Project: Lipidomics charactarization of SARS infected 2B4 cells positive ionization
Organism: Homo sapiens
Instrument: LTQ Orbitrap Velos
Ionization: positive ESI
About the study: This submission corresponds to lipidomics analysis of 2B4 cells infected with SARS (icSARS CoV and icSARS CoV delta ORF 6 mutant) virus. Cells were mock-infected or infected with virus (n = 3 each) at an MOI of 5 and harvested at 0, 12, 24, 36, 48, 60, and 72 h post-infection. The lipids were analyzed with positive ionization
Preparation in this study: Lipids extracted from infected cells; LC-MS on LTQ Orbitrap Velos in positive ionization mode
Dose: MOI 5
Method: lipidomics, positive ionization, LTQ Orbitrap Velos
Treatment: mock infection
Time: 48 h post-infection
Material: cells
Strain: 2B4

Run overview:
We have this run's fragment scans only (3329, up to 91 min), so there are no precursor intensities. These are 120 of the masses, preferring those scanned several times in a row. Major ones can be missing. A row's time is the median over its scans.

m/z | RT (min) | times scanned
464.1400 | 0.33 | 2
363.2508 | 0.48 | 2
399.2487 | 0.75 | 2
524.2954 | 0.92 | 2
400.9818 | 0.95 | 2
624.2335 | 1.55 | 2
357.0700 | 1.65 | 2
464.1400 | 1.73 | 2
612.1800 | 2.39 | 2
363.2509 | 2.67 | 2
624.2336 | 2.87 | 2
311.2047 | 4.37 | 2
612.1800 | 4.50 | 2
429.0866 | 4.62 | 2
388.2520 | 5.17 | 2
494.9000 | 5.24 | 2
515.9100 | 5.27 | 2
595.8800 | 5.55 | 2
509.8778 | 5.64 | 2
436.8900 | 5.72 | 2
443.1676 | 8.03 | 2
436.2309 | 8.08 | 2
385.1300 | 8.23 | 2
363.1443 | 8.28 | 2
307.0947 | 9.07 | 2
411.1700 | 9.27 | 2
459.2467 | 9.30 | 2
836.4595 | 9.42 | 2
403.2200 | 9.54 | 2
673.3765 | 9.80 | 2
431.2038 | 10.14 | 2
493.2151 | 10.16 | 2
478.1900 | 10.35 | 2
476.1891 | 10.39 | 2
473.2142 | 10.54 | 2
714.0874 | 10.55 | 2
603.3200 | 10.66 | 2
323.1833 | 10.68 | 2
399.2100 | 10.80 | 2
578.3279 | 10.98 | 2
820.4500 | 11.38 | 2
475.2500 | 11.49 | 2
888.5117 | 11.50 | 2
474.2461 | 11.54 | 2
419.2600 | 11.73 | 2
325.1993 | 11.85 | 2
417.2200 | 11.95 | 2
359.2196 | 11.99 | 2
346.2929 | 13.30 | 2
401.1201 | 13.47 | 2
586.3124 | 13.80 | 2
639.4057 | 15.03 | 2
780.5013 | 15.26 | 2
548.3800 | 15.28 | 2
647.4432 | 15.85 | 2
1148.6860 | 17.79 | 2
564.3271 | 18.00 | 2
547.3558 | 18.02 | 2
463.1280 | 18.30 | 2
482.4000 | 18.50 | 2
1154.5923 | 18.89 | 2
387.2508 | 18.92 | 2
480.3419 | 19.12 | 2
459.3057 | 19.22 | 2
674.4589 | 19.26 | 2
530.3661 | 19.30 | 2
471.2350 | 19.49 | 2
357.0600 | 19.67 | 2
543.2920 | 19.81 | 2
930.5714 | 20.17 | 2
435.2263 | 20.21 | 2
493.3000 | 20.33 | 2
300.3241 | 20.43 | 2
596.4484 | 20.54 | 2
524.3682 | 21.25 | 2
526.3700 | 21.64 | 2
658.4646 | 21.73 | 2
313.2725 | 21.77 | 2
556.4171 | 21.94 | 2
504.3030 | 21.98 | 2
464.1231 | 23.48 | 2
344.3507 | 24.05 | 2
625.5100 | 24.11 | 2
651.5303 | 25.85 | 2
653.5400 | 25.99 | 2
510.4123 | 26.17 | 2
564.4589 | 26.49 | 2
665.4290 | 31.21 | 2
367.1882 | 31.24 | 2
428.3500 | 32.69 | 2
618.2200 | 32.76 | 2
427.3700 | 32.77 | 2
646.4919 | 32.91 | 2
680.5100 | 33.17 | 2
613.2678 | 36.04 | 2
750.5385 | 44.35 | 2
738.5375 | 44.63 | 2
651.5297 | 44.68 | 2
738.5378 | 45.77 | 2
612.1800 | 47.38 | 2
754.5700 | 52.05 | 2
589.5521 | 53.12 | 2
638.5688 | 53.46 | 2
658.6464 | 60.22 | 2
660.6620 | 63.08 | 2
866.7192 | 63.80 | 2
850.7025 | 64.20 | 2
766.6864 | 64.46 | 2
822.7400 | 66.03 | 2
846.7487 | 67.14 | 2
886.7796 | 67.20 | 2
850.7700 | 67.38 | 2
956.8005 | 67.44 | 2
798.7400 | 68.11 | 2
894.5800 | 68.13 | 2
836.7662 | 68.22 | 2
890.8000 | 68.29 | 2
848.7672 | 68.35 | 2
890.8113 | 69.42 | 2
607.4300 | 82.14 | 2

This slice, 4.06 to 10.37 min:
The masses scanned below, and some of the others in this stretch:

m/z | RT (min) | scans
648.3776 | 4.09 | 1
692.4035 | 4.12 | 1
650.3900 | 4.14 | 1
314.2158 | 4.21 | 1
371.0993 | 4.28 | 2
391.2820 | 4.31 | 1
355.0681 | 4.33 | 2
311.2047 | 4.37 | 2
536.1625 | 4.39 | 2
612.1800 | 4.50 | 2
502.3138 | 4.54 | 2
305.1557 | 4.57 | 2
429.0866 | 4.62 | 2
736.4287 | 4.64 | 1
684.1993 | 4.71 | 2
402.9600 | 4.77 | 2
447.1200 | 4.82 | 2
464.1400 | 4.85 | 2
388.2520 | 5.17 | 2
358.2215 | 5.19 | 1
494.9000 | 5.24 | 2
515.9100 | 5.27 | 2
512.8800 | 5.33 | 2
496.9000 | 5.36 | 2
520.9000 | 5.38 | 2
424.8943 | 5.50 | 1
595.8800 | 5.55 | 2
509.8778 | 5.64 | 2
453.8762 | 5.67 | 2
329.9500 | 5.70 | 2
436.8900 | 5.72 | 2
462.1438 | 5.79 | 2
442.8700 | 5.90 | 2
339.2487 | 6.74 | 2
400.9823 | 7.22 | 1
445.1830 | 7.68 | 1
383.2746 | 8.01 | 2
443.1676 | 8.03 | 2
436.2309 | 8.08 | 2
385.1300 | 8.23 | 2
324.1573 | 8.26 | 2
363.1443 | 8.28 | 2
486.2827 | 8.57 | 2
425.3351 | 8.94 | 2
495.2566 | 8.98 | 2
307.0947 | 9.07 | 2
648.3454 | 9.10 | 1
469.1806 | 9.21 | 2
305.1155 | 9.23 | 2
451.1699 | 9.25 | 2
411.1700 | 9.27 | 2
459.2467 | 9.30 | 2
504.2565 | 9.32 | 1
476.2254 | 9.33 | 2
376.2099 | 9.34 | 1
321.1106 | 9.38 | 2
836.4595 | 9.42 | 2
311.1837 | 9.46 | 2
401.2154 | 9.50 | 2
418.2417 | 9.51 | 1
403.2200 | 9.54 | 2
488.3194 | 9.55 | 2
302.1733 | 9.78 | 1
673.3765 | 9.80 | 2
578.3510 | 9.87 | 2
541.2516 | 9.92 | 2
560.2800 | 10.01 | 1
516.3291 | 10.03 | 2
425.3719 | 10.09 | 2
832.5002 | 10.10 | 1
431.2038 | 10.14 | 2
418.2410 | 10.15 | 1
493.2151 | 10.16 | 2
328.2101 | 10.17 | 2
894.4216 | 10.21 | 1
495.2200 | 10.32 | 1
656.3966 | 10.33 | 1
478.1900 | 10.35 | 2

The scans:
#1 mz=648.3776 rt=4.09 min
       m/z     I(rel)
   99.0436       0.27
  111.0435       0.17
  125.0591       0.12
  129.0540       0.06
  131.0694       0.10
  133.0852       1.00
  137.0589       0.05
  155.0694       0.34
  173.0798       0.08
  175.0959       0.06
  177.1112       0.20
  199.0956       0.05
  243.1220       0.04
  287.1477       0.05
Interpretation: Ion C28H58NO15+, likely [M+NH4]+ of C28H54O15; structure open. (p = 0.77).
Peaks: 287.1477: C14H23O6+; 243.1220: C12H19O5+; 199.0956: C10H15O4+; 177.1112: C8H17O4+; 175.0959: C8H15O4+; 173.0798: C8H13O4+; 155.0694: C8H11O3+; 137.0589: C8H9O2+; 133.0852: C6H13O3+; 131.0694: C6H11O3+; 129.0540: C6H9O3+; 125.0591: C7H9O2+; 111.0435: C6H7O2+; 99.0436: C5H7O2+

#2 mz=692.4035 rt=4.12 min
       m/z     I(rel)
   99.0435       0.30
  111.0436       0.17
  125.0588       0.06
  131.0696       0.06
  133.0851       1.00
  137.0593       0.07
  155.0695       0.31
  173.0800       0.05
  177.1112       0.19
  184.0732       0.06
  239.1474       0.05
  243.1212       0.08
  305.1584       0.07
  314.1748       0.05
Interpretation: Tentative composition C30H62NO16+. (p = 0.52).
Peaks: 314.1748: C19H24NO3+; 305.1584: C14H25O7+; 243.1212: C12H19O5+; 239.1474: C10H23O6+; 177.1112: C8H17O4+; 173.0800: C8H13O4+; 155.0695: C8H11O3+; 137.0593: C8H9O2+; 133.0851: C6H13O3+; 131.0696: C6H11O3+; 125.0588: C7H9O2+; 111.0436: C6H7O2+; 99.0435: C5H7O2+

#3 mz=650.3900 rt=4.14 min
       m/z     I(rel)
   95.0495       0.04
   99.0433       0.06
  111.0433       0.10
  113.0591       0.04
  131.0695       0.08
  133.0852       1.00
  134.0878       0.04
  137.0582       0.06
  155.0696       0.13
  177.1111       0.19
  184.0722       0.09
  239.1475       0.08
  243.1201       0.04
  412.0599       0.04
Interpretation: Small ions: 155.0696 C8H11O3+, 133.0852 C6H13O3+, 131.0695 C6H11O3+.

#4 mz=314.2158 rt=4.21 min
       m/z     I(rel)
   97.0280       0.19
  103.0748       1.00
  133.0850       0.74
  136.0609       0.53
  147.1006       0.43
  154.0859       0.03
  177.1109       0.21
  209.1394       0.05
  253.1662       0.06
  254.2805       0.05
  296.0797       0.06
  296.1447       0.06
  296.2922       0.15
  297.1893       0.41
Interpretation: Tentatively hexaethylene glycol monomethyl ether, COCCOCCOCCOCCOCCOCCO (C13H28O7, [M+NH4]+). (p = 0.65).
Ranked candidates for C13H28O7 [M+NH4]+: hexaethylene glycol monomethyl ether, COCCOCCOCCOCCOCCOCCO: 0.65; something else: 0.35
Peaks: 297.1893: C13H29O7+ (NH3 lost); 147.1006: C7H15O3+; 133.0850: C6H13O3+; 103.0748: C5H11O2+; 97.0280: C5H5O2+

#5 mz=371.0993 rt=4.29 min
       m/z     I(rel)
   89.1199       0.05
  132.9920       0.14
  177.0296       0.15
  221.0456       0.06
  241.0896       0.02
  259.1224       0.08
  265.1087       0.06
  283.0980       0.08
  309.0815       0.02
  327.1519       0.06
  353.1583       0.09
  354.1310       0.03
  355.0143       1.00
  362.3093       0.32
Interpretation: Reads as siloxane background ion. This scan alone may not settle the call. (p = 0.93)

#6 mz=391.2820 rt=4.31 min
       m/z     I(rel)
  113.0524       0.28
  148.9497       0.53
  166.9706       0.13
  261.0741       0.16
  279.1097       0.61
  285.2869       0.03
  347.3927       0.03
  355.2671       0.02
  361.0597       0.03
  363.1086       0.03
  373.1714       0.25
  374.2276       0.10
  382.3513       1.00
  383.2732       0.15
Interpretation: Tentative composition C24H39O4+. This scan alone may not settle the call. Some main peaks are unassigned, so the spectrum may be mixed.

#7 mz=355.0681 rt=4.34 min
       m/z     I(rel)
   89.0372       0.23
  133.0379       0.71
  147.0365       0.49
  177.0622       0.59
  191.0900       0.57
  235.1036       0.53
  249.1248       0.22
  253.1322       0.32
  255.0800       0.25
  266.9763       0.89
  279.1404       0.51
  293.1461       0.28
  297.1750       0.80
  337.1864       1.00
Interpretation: Reads as siloxane background ion. This scan alone may not settle the call. (p = 0.93)

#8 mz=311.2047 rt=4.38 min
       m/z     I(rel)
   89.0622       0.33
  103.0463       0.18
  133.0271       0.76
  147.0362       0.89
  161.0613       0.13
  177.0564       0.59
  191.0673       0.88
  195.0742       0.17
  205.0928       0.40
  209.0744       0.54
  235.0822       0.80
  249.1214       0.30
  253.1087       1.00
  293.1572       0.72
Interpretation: Tentative composition C14H31O7+. This scan alone may not settle the call. Some main peaks are unassigned, so the spectrum may be mixed.

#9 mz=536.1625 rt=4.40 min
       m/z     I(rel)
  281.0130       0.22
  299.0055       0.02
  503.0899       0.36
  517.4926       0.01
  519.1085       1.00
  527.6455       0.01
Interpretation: Reads as siloxane background ion. This scan alone may not settle the call. (p = 0.93)

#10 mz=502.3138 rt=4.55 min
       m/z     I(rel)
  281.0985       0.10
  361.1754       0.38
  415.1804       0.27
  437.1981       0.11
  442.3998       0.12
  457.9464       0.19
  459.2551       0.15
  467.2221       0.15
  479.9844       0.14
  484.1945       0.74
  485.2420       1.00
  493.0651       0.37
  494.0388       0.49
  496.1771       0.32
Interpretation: Tentative composition C29H44NO6+. This scan alone may not settle the call. Some main peaks are unassigned, so the spectrum may be mixed.

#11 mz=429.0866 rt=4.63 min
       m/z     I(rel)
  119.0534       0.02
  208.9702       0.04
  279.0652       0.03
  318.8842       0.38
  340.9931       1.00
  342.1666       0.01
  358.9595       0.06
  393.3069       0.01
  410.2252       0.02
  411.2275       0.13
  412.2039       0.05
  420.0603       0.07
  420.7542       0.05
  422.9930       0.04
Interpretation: Reads as siloxane background ion. This scan alone may not settle the call. (p = 0.93)

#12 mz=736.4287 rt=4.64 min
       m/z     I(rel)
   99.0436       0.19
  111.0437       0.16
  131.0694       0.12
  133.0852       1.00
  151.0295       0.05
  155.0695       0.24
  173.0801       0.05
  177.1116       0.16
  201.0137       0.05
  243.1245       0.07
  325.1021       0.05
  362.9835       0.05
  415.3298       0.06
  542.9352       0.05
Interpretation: Tentative composition C32H66NO17+. (p = 0.57).
Peaks: 177.1116: C8H17O4+; 173.0801: C8H13O4+; 155.0695: C8H11O3+; 133.0852: C6H13O3+; 131.0694: C6H11O3+; 111.0437: C6H7O2+; 99.0436: C5H7O2+

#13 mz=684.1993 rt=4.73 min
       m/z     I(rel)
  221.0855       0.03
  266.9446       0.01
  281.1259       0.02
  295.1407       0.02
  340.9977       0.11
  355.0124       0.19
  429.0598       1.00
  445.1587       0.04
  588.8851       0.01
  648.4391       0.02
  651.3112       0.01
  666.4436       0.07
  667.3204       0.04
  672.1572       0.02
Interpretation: Reads as siloxane background ion. This scan alone may not settle the call. (p = 0.93)

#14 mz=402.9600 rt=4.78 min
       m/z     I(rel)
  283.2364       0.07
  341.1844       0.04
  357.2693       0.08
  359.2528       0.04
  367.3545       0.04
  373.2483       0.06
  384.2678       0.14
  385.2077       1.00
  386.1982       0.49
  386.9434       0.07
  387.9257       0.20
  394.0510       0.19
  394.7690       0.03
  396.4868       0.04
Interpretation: Reads as inorganic or metal-containing ion. This scan alone may not settle the call. (p = 0.66)

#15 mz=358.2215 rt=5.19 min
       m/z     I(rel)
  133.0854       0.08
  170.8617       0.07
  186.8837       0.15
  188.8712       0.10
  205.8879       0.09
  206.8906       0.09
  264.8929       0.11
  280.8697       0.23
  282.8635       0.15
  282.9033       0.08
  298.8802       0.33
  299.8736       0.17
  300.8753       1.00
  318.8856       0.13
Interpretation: Small ions: 133.0854 C6H13O3+.

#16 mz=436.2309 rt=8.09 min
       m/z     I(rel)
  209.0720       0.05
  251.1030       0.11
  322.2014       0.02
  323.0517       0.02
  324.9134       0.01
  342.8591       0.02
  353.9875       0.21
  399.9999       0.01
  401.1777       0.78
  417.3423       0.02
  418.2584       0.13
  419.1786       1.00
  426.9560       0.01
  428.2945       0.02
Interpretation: Ion formula C23H34NO7+; adduct and structure open. This scan alone may not settle the call. Some main peaks are unassigned, so the spectrum may be mixed.

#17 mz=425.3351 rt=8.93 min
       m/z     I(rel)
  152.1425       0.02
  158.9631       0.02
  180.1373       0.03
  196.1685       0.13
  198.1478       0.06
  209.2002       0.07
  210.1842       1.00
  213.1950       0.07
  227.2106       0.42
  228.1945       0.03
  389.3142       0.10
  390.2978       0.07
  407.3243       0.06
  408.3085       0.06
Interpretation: Ion formula C24H45N2O4+; adduct and structure open. (p = 0.91).
Peaks: 408.3085: C24H42NO4+ (NH3 lost); 407.3243: C24H43N2O3+ (H2O lost); 390.2978: C24H40NO3+ (H2O + NH3 lost); 389.3142: C24H41N2O2+ (2 H2O lost); 227.2106: C13H27N2O+; 213.1950: C12H25N2O+; 210.1842: C13H24NO+; 209.2002: C13H25N2+; 198.1478: C11H20NO2+; 196.1685: C12H22NO+

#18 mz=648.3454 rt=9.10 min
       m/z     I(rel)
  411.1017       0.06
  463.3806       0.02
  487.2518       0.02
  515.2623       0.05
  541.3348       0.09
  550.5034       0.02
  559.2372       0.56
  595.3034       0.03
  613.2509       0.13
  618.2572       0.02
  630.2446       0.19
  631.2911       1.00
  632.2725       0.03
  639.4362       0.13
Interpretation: Tentative composition C33H50N3O10+. This scan alone may not settle the call. Some main peaks are unassigned, so the spectrum may be mixed.

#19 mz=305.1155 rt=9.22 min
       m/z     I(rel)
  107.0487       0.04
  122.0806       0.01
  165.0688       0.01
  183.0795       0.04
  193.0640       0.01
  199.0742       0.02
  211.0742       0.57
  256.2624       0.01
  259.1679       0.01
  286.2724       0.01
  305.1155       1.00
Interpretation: Ion formula C20H17O3+; adduct and structure open. (p = 1.00).
Peaks: 305.1155: C20H17O3+ precursor; 211.0742: C14H11O2+ (C6H6O lost); 183.0795: C13H11O+; 107.0487: C7H7O+

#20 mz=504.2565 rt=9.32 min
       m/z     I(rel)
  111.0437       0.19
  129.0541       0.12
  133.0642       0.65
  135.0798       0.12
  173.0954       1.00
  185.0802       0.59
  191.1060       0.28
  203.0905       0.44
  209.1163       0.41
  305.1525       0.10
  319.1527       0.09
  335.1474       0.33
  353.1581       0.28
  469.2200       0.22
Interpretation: Ion C27H38NO8+, likely [M+NH4]+ of C27H34O8; structure open. (p = 0.98).
Ranked candidates for C27H34O8 [M+NH4]+: CC(C)(c1ccc(OCC(O)COC(=O)CCCCC(=O)O)cc1)c1ccc(OCC2CO2)cc1 (in silico): 0.18; something else: 0.82
Peaks: 469.2200: C27H33O7+ (H2O + NH3 lost); 353.1581: C18H25O7+; 335.1474: C18H23O6+; 319.1527: C18H23O5+; 209.1163: C12H17O3+; 203.0905: C9H15O5+; 191.1060: C12H15O2+; 185.0802: C9H13O4+; 173.0954: C12H13O+; 135.0798: C9H11O+; 133.0642: C9H9O+; 129.0541: C6H9O3+; 111.0437: C6H7O2+

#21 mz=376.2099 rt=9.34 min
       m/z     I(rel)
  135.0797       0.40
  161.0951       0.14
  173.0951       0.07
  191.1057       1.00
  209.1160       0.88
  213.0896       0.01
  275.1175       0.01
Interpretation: Neutral formula C21H26O5 ([M+NH4]+); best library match Bisphenol A (2,3-dihydroxypropyl) glycidyl ether, SMILES CC(C)(c1ccc(OCC(O)CO)cc1)c1ccc(OCC2CO2)cc1.
Peaks: 209.1160: C12H17O3+; 191.1057: C12H15O2+; 173.0951: C12H13O+; 161.0951: C11H13O+; 135.0797: C9H11O+

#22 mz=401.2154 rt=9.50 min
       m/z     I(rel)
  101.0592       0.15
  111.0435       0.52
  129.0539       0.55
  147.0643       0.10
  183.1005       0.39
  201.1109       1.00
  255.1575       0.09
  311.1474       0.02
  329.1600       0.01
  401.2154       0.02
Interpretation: Ion formula C20H33O8+; adduct and structure open. (p = 1.00).
Peaks: 401.2154: C20H33O8+ precursor; 255.1575: C14H23O4+; 201.1109: C10H17O4+; 183.1005: C10H15O3+; 147.0643: C6H11O4+; 129.0539: C6H9O3+; 111.0435: C6H7O2+; 101.0592: C5H9O2+

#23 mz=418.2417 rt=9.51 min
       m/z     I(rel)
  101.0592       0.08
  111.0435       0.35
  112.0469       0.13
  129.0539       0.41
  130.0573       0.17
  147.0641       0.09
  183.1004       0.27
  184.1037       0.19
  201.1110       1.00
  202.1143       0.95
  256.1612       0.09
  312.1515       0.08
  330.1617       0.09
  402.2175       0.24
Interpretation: Ion formula C20H36NO8+; adduct and structure open. (p = 0.99).
Peaks: 201.1110: C10H17O4+; 183.1004: C10H15O3+; 147.0641: C6H11O4+; 129.0539: C6H9O3+; 111.0435: C6H7O2+; 101.0592: C5H9O2+

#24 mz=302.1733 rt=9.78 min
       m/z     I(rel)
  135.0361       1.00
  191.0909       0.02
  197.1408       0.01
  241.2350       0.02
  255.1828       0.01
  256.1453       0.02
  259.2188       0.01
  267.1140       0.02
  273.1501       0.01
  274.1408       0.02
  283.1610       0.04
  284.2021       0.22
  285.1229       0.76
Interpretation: Ion formula C18H24NO3+; adduct and structure open. This scan alone may not settle the call. Some main peaks are unassigned, so the spectrum may be mixed.

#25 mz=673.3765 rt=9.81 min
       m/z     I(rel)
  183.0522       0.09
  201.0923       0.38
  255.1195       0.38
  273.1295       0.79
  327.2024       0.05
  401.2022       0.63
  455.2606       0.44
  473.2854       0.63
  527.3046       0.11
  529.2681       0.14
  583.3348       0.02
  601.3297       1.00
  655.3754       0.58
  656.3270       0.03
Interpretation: Tentative composition C34H57O13+. This scan alone may not settle the call.

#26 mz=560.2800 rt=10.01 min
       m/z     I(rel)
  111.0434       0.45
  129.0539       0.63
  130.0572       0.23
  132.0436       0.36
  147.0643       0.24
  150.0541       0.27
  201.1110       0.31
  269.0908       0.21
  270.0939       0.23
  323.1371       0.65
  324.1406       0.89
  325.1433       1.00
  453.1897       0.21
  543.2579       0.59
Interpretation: Small ions: 129.0539 C6H9O3+, 111.0434 C6H7O2+.

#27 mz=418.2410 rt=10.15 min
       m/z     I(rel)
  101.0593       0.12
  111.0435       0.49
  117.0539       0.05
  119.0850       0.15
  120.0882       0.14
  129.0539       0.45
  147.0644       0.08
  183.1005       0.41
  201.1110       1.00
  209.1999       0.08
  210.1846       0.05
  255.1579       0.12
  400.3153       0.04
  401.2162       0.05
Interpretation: Ion formula C20H36NO8+; adduct and structure open. (p = 1.00).
Peaks: 401.2162: C20H33O8+ (NH3 lost); 255.1579: C14H23O4+; 210.1846: C13H24NO+; 201.1110: C10H17O4+; 183.1005: C10H15O3+; 147.0644: C6H11O4+; 129.0539: C6H9O3+; 119.0850: C9H11+; 117.0539: C5H9O3+; 111.0435: C6H7O2+; 101.0593: C5H9O2+

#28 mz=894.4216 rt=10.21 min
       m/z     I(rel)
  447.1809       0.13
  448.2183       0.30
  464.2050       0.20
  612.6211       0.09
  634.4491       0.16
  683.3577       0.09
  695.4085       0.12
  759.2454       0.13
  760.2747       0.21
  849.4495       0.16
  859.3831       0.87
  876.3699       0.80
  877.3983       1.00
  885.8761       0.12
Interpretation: Losses from the precursor: NH3 to 877.3983, H2O + NH3 to 859.3831.

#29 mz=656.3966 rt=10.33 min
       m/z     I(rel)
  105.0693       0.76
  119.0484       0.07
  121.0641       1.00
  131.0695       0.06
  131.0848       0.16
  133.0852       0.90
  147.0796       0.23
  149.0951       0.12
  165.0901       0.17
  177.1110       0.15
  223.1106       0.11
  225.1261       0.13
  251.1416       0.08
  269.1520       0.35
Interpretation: Ion C34H58NO11+, likely [M+NH4]+ of C34H54O11; structure open. (p = 0.94).
Ranked candidates for C34H54O11 [M+NH4]+: CC(c1ccccc1)c1ccc(OCCOCCOCCOCCOCCOCCOCCOCCOCCOCCO)cc1 (in silico): 0.08; CC(c1ccccc1)c1ccccc1OCCOCCOCCOCCOCCOCCOCCOCCOCCOCCO (in silico): 0.03; something else: 0.89
Peaks: 269.1520: C18H21O2+; 251.1416: C18H19O+; 225.1261: C16H17O+; 223.1106: C16H15O+; 177.1110: C8H17O4+; 165.0901: C10H13O2+; 149.0951: C10H13O+; 147.0796: C10H11O+; 133.0852: C6H13O3+; 131.0848: C10H11+; 131.0695: C6H11O3+; 121.0641: C8H9O+; 119.0484: C8H7O+; 105.0693: C8H9+

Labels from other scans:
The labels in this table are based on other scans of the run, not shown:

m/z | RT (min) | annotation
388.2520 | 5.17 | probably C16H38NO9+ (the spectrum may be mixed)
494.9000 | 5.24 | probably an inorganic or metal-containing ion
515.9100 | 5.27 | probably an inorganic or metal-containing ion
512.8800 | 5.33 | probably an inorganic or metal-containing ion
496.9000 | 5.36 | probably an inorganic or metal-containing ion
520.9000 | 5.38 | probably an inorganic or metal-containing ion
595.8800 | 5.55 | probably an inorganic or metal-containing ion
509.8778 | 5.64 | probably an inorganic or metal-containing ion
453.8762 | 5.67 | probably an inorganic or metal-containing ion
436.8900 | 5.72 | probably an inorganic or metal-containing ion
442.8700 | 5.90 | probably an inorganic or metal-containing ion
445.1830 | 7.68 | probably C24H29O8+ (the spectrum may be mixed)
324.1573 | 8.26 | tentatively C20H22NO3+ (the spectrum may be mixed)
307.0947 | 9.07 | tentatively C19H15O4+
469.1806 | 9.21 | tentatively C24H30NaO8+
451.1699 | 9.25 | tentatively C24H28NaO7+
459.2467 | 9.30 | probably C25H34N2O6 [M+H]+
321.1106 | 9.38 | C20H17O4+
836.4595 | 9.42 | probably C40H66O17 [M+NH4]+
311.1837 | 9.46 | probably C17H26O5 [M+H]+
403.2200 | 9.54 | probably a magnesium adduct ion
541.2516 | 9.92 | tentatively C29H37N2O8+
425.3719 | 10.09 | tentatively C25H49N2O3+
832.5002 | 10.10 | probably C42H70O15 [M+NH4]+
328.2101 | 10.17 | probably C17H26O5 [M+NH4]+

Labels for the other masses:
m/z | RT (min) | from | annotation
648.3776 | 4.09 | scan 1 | probably C28H54O15 [M+NH4]+
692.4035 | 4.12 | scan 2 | tentatively C30H62NO16+
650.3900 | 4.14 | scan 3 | unassigned
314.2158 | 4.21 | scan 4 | tentatively hexaethylene glycol monomethyl ether, C13H28O7 [M+NH4]+, usually a lab contaminant
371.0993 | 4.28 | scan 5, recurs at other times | probably a siloxane background ion (perhaps background, or a peak's tail)
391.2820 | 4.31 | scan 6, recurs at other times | tentatively C24H39O4+ (the spectrum may be mixed) (perhaps background, or a peak's tail)
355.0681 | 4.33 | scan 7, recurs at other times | probably a siloxane background ion (perhaps background, or a peak's tail)
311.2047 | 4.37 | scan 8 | tentatively C14H31O7+ (the spectrum may be mixed)
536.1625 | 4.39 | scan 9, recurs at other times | probably a siloxane background ion (perhaps background, or a peak's tail)
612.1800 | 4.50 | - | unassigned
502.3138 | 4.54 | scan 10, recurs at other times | tentatively C29H44NO6+ (the spectrum may be mixed) (perhaps background, or a peak's tail)
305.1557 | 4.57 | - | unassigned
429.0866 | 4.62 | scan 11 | probably a siloxane background ion
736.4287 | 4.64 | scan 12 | tentatively C32H66NO17+
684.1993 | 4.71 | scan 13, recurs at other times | probably a siloxane background ion (perhaps background, or a peak's tail)
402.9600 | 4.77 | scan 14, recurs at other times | probably an inorganic or metal-containing ion (perhaps background, or a peak's tail)
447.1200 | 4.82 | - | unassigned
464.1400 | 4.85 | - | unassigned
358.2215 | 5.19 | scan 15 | unassigned
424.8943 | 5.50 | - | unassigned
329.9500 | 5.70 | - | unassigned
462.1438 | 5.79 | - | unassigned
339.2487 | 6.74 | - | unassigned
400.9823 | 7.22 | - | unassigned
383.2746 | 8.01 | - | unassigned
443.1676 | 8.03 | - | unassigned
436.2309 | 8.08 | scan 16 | probably C23H34NO7+ (the spectrum may be mixed)
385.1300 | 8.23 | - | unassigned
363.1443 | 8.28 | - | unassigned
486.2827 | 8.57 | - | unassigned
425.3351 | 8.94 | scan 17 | C24H45N2O4+
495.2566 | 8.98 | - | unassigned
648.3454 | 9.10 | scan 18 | tentatively C33H50N3O10+ (the spectrum may be mixed)
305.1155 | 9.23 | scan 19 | C20H17O3+
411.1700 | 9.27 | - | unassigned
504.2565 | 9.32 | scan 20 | probably C27H34O8 [M+NH4]+
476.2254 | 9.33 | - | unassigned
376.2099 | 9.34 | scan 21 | putatively Bisphenol A (2,3-dihydroxypropyl) glycidyl ether, C21H26O5 [M+NH4]+, usually a lab contaminant
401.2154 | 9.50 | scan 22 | C20H33O8+
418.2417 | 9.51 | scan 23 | C20H36NO8+
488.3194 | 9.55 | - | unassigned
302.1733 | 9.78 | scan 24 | probably C18H24NO3+ (the spectrum may be mixed)
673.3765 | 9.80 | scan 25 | tentatively C34H57O13+
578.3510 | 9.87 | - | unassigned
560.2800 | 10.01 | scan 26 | unassigned
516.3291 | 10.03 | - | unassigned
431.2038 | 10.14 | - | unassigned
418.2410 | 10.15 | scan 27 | C20H36NO8+
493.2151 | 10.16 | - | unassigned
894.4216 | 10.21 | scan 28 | unassigned
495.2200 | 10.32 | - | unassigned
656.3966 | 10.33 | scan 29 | probably C34H54O11 [M+NH4]+
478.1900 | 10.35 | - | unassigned